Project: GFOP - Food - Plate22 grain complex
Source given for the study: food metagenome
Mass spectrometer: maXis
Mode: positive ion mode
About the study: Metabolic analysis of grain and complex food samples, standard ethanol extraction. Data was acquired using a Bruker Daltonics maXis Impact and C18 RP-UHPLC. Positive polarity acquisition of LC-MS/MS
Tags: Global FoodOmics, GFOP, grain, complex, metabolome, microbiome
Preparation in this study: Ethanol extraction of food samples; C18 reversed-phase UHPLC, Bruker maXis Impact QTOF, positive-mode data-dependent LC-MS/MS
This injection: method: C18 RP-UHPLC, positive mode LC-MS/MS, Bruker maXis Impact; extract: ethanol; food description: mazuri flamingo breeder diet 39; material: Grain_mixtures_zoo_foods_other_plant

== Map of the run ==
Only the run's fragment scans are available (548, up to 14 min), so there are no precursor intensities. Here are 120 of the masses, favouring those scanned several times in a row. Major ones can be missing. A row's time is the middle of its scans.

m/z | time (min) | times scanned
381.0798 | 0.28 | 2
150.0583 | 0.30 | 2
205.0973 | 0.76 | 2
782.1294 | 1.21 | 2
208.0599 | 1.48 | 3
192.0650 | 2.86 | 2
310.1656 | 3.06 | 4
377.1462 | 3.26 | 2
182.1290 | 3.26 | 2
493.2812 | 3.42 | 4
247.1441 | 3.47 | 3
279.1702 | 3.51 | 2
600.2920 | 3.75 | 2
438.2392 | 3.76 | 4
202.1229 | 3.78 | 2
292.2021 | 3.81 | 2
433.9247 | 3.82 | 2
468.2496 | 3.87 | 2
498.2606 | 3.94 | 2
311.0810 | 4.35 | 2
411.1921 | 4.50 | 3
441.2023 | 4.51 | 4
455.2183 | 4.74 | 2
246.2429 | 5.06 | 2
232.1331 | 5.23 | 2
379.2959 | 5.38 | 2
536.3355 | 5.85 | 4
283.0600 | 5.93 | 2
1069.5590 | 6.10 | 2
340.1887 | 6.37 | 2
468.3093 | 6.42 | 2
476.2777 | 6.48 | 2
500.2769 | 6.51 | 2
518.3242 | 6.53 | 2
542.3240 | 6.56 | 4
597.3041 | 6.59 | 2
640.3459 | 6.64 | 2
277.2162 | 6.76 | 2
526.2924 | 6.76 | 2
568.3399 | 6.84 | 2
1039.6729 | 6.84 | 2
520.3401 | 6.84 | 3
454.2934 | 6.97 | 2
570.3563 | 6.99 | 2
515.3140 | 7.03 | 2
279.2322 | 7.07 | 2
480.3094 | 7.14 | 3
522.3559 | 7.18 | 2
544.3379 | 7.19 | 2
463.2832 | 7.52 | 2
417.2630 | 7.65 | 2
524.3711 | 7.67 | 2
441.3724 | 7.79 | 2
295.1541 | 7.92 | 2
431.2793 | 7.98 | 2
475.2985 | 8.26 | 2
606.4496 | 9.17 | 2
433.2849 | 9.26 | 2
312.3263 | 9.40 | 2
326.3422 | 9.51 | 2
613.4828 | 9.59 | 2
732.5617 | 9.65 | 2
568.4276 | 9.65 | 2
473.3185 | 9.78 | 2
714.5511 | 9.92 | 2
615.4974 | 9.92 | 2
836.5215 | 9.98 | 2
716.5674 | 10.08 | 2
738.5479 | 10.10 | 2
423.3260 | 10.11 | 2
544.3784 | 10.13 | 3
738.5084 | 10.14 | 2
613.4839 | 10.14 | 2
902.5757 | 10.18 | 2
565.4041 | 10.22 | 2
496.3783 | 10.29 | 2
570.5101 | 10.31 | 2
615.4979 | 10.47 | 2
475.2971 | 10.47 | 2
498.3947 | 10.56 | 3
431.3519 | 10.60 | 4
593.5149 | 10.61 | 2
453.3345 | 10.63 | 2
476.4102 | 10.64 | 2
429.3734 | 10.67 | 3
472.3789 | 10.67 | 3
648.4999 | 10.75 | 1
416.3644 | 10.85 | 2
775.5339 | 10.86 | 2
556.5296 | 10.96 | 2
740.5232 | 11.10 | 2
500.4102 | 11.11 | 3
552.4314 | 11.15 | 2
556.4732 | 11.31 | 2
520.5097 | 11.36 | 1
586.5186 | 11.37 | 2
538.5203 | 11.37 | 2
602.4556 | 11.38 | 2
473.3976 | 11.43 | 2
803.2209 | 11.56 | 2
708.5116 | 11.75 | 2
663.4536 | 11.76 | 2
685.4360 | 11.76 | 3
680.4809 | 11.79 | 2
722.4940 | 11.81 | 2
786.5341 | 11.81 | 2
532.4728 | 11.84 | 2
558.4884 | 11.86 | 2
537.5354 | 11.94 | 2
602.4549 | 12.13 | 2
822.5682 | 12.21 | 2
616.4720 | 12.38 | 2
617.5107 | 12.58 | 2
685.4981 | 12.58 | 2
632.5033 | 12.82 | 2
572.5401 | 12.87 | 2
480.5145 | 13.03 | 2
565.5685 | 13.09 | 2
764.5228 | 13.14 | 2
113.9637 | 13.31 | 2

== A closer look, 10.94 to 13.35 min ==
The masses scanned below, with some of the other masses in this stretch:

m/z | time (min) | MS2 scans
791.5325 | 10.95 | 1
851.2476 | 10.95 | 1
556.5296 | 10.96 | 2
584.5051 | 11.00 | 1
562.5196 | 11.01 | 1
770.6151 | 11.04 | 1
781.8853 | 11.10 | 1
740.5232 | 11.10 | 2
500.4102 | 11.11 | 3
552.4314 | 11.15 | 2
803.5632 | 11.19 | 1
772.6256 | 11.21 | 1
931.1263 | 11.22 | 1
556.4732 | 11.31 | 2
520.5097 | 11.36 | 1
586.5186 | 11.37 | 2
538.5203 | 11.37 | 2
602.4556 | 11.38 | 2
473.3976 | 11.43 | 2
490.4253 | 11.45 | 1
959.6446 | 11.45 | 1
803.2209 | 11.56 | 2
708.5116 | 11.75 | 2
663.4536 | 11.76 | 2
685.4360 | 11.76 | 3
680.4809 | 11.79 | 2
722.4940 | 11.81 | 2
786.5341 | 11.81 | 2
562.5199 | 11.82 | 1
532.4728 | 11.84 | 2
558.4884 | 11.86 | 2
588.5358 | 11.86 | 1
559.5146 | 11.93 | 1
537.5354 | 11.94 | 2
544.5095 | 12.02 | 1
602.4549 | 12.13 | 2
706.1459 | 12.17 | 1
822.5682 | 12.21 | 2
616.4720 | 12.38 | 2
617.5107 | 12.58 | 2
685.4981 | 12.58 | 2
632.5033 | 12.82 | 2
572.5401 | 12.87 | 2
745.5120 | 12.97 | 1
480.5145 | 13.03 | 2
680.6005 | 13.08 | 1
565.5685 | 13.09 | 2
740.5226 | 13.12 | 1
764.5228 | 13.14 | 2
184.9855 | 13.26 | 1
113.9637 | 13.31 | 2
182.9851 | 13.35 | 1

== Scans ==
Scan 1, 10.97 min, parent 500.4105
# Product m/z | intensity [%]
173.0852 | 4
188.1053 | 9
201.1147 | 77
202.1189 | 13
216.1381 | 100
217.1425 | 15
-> Best ion formula, uncertain: C32H54NO3+. This scan alone may not settle the call. Confidence 0.69.
Assigned peaks: 201.1147: C13H15NO+•; 216.1381: C14H18NO+

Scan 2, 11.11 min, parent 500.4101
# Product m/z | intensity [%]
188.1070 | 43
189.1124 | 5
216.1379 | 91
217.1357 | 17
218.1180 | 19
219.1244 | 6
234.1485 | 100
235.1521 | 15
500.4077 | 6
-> Best ion formula, uncertain: C32H54NO3+. Confidence 0.70.
Assigned peaks: 188.1070: C12H14NO+; 216.1379: C14H18NO+; 218.1180: C13H16NO2+; 234.1485: C14H20NO2+; 500.4077: C32H54NO3+ precursor

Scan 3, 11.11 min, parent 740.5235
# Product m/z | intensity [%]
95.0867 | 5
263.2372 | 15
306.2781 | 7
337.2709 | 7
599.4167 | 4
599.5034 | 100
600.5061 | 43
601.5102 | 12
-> Fragments are those of a phosphatidylethanolamine. Mass fits PE 36:4, C41H74NO8P, as [M+H]+.
Assigned peaks: 263.2372: C18H31O+; 306.2781: C20H36NO+; 599.5034: C39H67O4+

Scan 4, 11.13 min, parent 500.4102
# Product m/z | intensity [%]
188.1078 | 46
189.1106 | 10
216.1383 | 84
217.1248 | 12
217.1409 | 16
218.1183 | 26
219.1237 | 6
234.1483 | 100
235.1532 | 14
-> Best ion formula, uncertain: C32H54NO3+. Confidence 0.70.
Assigned peaks: 188.1078: C12H14NO+; 216.1383: C14H18NO+; 218.1183: C13H16NO2+; 234.1483: C14H20NO2+

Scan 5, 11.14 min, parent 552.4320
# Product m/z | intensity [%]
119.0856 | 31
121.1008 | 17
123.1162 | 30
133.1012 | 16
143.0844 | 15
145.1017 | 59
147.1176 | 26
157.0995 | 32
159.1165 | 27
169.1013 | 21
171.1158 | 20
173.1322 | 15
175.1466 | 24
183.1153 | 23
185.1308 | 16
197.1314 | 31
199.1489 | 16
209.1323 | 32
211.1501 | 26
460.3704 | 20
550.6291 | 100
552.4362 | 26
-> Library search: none. Formula: undetermined. Small ions: 173.1322 C13H17+, 169.1013 C13H13+, 159.1165 C12H15+, 145.1017 C11H13+, 133.1012 C10H13+, 123.1162 C9H15+, 121.1008 C9H13+, 119.0856 C9H11+.

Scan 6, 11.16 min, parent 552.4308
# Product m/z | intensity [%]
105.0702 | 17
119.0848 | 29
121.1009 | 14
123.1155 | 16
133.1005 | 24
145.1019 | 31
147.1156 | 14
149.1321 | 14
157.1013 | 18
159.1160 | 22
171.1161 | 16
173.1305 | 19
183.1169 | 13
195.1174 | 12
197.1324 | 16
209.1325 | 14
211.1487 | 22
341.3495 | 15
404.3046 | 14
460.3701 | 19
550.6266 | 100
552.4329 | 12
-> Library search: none. Formula: undetermined. Small ions: 171.1161 C13H15+, 157.1013 C12H13+, 149.1321 C11H17+, 145.1019 C11H13+, 133.1005 C10H13+, 121.1009 C9H13+, 119.0848 C9H11+, 105.0702 C8H9+.

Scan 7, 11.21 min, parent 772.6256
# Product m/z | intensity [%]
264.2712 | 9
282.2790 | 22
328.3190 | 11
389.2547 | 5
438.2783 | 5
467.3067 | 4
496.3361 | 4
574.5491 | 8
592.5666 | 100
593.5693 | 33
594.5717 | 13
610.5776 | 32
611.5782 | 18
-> C44H86NO9+; most likely C44H85NO9 as [M+H]+. No structure assigned. Confidence 0.96. Likely class: Sphingolipids.
Assigned peaks: 282.2790: C18H36NO+; 389.2547: C20H37O7+; 592.5666: C38H74NO3+; 610.5776: C38H76NO4+; 611.5782: C42H75O2+

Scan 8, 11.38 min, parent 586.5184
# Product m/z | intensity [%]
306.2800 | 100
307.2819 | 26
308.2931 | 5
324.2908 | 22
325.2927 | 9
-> C38H68NO3+; most likely C38H67NO3 as [M+H]+. No structure assigned. Confidence 0.88. Likely class: Fatty Acyls. This scan alone may not settle the call.
Assigned peaks: 306.2800: C20H36NO+; 324.2908: C20H38NO2+
Structure candidates for C38H67NO3 [M+H]+, most likely first: 0.15 CCCCCC=CCC=CCCCCCCCC(=O)NCCOC(=O)CCCCCCCC=CCC=CCCCCC (in silico); 0.04 CCCCCC=CCC=CCCCCCCCC(=O)N(CCO)C(=O)CCCCCCCC=CCC=CCCCCC; 0.81 none of these

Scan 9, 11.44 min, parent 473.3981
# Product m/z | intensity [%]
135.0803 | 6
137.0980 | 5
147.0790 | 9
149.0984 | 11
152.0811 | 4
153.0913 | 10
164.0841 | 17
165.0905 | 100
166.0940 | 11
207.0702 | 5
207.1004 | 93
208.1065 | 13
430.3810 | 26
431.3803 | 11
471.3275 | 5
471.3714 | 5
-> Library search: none. Formula: undetermined. Small ions: 153.0913 C9H13O2+, 135.0803 C9H11O+.

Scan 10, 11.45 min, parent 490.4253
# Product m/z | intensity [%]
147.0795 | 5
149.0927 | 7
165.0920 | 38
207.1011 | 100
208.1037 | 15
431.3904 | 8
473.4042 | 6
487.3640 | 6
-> Neutral formula C31H52O3 ([M+NH4]+); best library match alpha-TOCHOPHERYL ACETATE, SMILES CC(=O)Oc1c(C)c(C)c2c(c1C)CCC(C)(CCCC(C)CCCC(C)CCCC(C)C)O2. The spectrum does not place double bonds or branches. Belongs to Lipids and lipid-like molecules / Prenol lipids.
Assigned peaks: 147.0795: C10H11O+; 207.1011: C12H15O3+

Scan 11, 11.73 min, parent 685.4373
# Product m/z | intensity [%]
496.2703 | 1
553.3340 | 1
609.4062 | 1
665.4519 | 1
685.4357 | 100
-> Best ion formula, uncertain: C42H63NaO4P+. Another ion of the same compound would help confirm this.

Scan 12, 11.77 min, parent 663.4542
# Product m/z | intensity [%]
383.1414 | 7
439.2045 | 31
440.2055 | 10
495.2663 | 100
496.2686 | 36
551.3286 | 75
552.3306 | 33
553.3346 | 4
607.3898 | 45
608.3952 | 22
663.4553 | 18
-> [M+H]+, C42H63O4P, CC(C)(C)c1ccc(OP(=O)(Oc2ccc(C(C)(C)C)cc2C(C)(C)C)Oc2ccc(C(C)(C)C)cc2C(C)(C)C)c(C(C)(C)C)c1, Tris(2,4-di-tert-butylphenyl)phosphate [level 2]. Class: Organic acids and derivatives / Organic phosphoric acids and derivatives.
Assigned peaks: 383.1414: C22H24O4P+; 439.2045: C26H32O4P+; 495.2663: C30H40O4P+; 551.3286: C34H48O4P+; 607.3898: C38H56O4P+ (C4H8 lost); 663.4553: C42H64O4P+ precursor

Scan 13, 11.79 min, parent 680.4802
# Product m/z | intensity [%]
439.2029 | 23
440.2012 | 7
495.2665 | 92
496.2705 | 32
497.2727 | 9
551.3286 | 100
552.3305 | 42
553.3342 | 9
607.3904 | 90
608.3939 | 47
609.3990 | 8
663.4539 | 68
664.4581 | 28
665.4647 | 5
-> Elutes with scan 12, and together they fit one molecule, C42H63O4P, as [M+H]+ there and [M+NH4]+ here. [M+NH4]+ of C42H63O4P, probably Tris(2,4-di-tert-butylphenyl)phosphate, CC(C)(C)c1ccc(OP(=O)(Oc2ccc(C(C)(C)C)cc2C(C)(C)C)Oc2ccc(C(C)(C)C)cc2C(C)(C)C)c(C(C)(C)C)c1. Confidence 0.80. Likely class: Organic phosphoric acids and derivatives.
Assigned peaks: 439.2029: C26H32O4P+; 495.2665: C30H40O4P+; 551.3286: C34H48O4P+; 607.3904: C38H56O4P+ (C4H11N lost); 663.4539: C42H64O4P+ (NH3 lost)
Structure candidates for C42H63O4P [M+NH4]+, most likely first: 0.80 Tris(2,4-di-tert-butylphenyl)phosphate, CC(C)(C)c1ccc(OP(=O)(Oc2ccc(C(C)(C)C)cc2C(C)(C)C)Oc2ccc(C(C)(C)C)cc2C(C)(C)C)c(C(C)(C)C)c1; 0.20 none of these

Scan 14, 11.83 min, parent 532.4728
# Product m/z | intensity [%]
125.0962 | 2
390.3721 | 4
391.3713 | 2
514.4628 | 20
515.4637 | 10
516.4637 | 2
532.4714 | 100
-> Best ion formula, uncertain: C34H62NO3+. Confidence 0.73.
Assigned peaks: 125.0962: C8H13O+; 390.3721: C26H48NO+; 514.4628: C34H60NO2+ (H2O lost); 532.4714: C34H62NO3+ precursor

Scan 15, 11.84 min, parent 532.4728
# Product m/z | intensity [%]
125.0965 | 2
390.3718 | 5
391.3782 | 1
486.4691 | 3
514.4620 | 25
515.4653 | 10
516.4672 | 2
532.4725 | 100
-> Best ion formula, uncertain: C34H62NO3+. Confidence 0.73.
Assigned peaks: 125.0965: C8H13O+; 390.3718: C26H48NO+; 514.4620: C34H60NO2+ (H2O lost); 532.4725: C34H62NO3+ precursor

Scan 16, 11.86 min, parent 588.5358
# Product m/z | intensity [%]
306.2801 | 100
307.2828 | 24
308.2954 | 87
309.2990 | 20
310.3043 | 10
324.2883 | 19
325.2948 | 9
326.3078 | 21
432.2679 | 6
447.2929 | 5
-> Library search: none. Tentative formulas, best first: C38H70NO3+, score 0.75. The first would be C38H69NO3 as [M+H]+. If C38H70NO3+: assigned ions: 324.2883 C20H38NO2+, 308.2954 C20H38NO+, 306.2801 C20H36NO+.

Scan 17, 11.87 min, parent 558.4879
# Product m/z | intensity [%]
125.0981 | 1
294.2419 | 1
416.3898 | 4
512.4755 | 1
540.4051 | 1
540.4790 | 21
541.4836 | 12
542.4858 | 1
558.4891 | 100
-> Ion formula C36H64NO3+; adduct and structure open. Confidence 0.98.
Assigned peaks: 294.2419: C18H32NO2+; 416.3898: C28H50NO+; 540.4790: C36H62NO2+ (H2O lost); 541.4836: C36H63NO2+•; 558.4891: C36H64NO3+ precursor

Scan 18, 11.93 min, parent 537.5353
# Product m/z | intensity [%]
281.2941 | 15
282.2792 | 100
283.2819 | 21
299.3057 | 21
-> [M+H]+ of C34H68N2O2; a weak lead is N-[2-(hexadecanoylamino)ethyl]hexadecanamide, CCCCCCCCCCCCCCCC(=O)NCCNC(=O)CCCCCCCCCCCCCCC or something close to it. Confidence 0.68. Likely class: Fatty Acyls.
Assigned peaks: 281.2941: C18H37N2+; 282.2792: C18H36NO+; 299.3057: C18H39N2O+

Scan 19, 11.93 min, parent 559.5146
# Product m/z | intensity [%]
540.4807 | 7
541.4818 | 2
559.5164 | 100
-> Ion formula C34H68N2NaO2+; adduct and structure open. Another ion of the same compound would help confirm this.

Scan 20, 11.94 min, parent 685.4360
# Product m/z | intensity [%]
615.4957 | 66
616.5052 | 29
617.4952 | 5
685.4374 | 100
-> Appears at about the same time as scan 12, and together they fit one molecule, C42H63O4P, as [M+H]+ there and [M+Na]+ here. Going by this scan only: Best ion formula, uncertain: C37H67O7P2+. This scan alone may not settle the call.

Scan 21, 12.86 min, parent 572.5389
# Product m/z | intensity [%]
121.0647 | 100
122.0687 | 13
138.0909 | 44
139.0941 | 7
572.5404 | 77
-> Likely N-[2-(4-hydroxyphenyl)ethyl]triacontanamide, CCCCCCCCCCCCCCCCCCCCCCCCCCCCCC(=O)NCCc1ccc(O)cc1 or a close isomer (C38H69NO2, [M+H]+). Confidence 0.85. Likely class: Phenols.
Assigned peaks: 121.0647: C8H9O+; 138.0909: C8H12NO+; 572.5404: C38H70NO2+ precursor
Structure candidates for C38H69NO2 [M+H]+, most likely first: 0.21 N-[2-(4-hydroxyphenyl)ethyl]triacontanamide, CCCCCCCCCCCCCCCCCCCCCCCCCCCCCC(=O)NCCc1ccc(O)cc1; 0.79 none of these

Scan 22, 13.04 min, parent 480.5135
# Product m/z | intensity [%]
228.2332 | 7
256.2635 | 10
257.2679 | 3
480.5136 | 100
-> Ion formula C32H66NO+; adduct and structure open. Confidence 0.97.
Assigned peaks: 256.2635: C16H34NO+; 480.5136: C32H66NO+ precursor

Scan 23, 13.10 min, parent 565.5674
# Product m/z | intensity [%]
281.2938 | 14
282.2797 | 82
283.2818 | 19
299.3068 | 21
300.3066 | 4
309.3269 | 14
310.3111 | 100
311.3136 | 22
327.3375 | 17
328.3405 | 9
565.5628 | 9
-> Likely N-[2-(hexadecanoylamino)ethyl]octadecanamide, CCCCCCCCCCCCCCCCCC(=O)NCCNC(=O)CCCCCCCCCCCCCCC or a close isomer (C36H72N2O2, [M+H]+). Confidence 0.73. Likely class: Fatty Acyls.
Assigned peaks: 281.2938: C18H37N2+; 282.2797: C18H36NO+; 299.3068: C18H39N2O+; 309.3269: C20H41N2+; 310.3111: C20H40NO+; 327.3375: C20H43N2O+; 565.5628: C36H73N2O2+ precursor

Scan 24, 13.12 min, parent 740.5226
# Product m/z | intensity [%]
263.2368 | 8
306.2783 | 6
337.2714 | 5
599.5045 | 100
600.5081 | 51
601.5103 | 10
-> Lipid: PE 36:4 (C41H74NO8P, [M+H]+).
Assigned peaks: 263.2368: C18H31O+; 306.2783: C20H36NO+; 599.5045: C39H67O4+

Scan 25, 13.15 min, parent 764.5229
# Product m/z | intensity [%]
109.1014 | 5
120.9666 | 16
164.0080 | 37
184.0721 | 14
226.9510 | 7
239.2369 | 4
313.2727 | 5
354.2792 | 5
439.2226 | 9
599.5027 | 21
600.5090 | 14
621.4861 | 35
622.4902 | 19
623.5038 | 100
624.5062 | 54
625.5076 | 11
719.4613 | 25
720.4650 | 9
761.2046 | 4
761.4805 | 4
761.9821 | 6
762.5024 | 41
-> Best ion formula, uncertain: C43H75NO8P+. Confidence 0.84.
Assigned peaks: 109.1014: C8H13+; 239.2369: C16H31O+; 313.2727: C19H37O3+; 354.2792: C24H36NO+; 439.2226: C23H36O6P+; 599.5027: C39H67O4+; 600.5090: C35H71NO4P+; 623.5038: C41H67O4+; 719.4613: C41H68O8P+ (C2H7N lost)

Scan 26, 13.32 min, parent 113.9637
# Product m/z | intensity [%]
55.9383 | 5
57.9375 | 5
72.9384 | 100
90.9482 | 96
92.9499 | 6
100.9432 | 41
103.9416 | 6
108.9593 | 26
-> Likely inorganic or metal-containing ion. Confidence 0.80.

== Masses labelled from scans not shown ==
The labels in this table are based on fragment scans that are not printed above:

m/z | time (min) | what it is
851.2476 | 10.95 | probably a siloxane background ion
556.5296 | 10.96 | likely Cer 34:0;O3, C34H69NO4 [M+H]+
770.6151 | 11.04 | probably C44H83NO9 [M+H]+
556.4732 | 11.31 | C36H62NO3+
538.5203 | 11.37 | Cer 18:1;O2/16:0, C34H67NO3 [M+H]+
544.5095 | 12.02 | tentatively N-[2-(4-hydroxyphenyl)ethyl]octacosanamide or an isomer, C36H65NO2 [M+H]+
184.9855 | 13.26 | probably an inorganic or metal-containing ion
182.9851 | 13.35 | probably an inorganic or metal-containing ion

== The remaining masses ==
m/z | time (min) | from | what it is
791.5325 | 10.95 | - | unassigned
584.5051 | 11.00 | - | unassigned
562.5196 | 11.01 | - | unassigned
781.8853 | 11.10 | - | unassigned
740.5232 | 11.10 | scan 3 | PE 36:4, C41H74NO8P [M+H]+
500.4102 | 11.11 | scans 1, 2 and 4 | tentatively C32H54NO3+
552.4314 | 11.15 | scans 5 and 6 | unassigned
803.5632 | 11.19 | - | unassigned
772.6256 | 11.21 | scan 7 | probably C44H85NO9 [M+H]+
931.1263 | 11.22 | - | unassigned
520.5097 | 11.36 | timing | probably [M+H-H2O]+ of the molecule that gives 538.5203 (Cer 18:1;O2/16:0)
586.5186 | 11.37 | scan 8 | probably C38H67NO3 [M+H]+
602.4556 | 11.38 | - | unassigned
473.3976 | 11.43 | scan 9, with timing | probably [M+H]+ of the molecule that gives 490.4253 (putatively alpha-TOCHOPHERYL ACETATE or an isomer)
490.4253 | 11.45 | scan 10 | putatively alpha-TOCHOPHERYL ACETATE or an isomer, C31H52O3 [M+NH4]+
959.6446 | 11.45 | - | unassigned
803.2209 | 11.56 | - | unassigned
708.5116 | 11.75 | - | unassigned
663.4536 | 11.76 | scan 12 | putatively Tris(2,4-di-tert-butylphenyl)phosphate, C42H63O4P [M+H]+, usually a lab contaminant
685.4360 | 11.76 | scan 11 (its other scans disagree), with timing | probably [M+Na]+ of the molecule that gives 663.4536 (putatively Tris(2,4-di-tert-butylphenyl)phosphate), usually a lab contaminant
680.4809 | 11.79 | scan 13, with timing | probably [M+NH4]+ of the molecule that gives 663.4536 (putatively Tris(2,4-di-tert-butylphenyl)phosphate), usually a lab contaminant
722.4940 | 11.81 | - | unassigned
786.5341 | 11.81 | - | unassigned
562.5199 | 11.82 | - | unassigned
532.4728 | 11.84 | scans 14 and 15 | tentatively C34H62NO3+
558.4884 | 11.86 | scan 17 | C36H64NO3+
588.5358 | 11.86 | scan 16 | unassigned
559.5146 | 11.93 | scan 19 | probably C34H68N2NaO2+
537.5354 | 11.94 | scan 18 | tentatively N-[2-(hexadecanoylamino)ethyl]hexadecanamide or an isomer, C34H68N2O2 [M+H]+, usually a lab contaminant
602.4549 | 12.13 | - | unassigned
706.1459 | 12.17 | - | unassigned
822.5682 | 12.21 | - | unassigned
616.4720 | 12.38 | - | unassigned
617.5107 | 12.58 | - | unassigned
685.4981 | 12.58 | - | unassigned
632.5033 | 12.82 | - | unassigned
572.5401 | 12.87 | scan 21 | likely N-[2-(4-hydroxyphenyl)ethyl]triacontanamide or an isomer, C38H69NO2 [M+H]+
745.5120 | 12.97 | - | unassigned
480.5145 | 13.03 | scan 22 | C32H66NO+
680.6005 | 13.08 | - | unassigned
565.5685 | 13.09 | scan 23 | likely N-[2-(hexadecanoylamino)ethyl]octadecanamide or an isomer, C36H72N2O2 [M+H]+, usually a lab contaminant
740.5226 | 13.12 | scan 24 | PE 36:4, C41H74NO8P [M+H]+
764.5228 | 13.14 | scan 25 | tentatively C43H75NO8P+
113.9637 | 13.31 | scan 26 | probably an inorganic or metal-containing ion

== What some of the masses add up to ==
- At 11.37 min, 2 masses probably come from one molecule, Cer 18:1;O2/16:0 (C34H67NO3): 538.5203 [M+H]+ and 520.5097 [M+H-H2O]+.
- At 11.45 min, 2 masses probably come from one molecule, putatively alpha-TOCHOPHERYL ACETATE or an isomer (C31H52O3): 490.4253 [M+NH4]+ and 473.3976 [M+H]+.
- At 11.76 min, 3 masses probably come from one molecule, putatively Tris(2,4-di-tert-butylphenyl)phosphate (C42H63O4P), usually a lab contaminant: 663.4536 [M+H]+, 685.4360 [M+Na]+ and 680.4809 [M+NH4]+.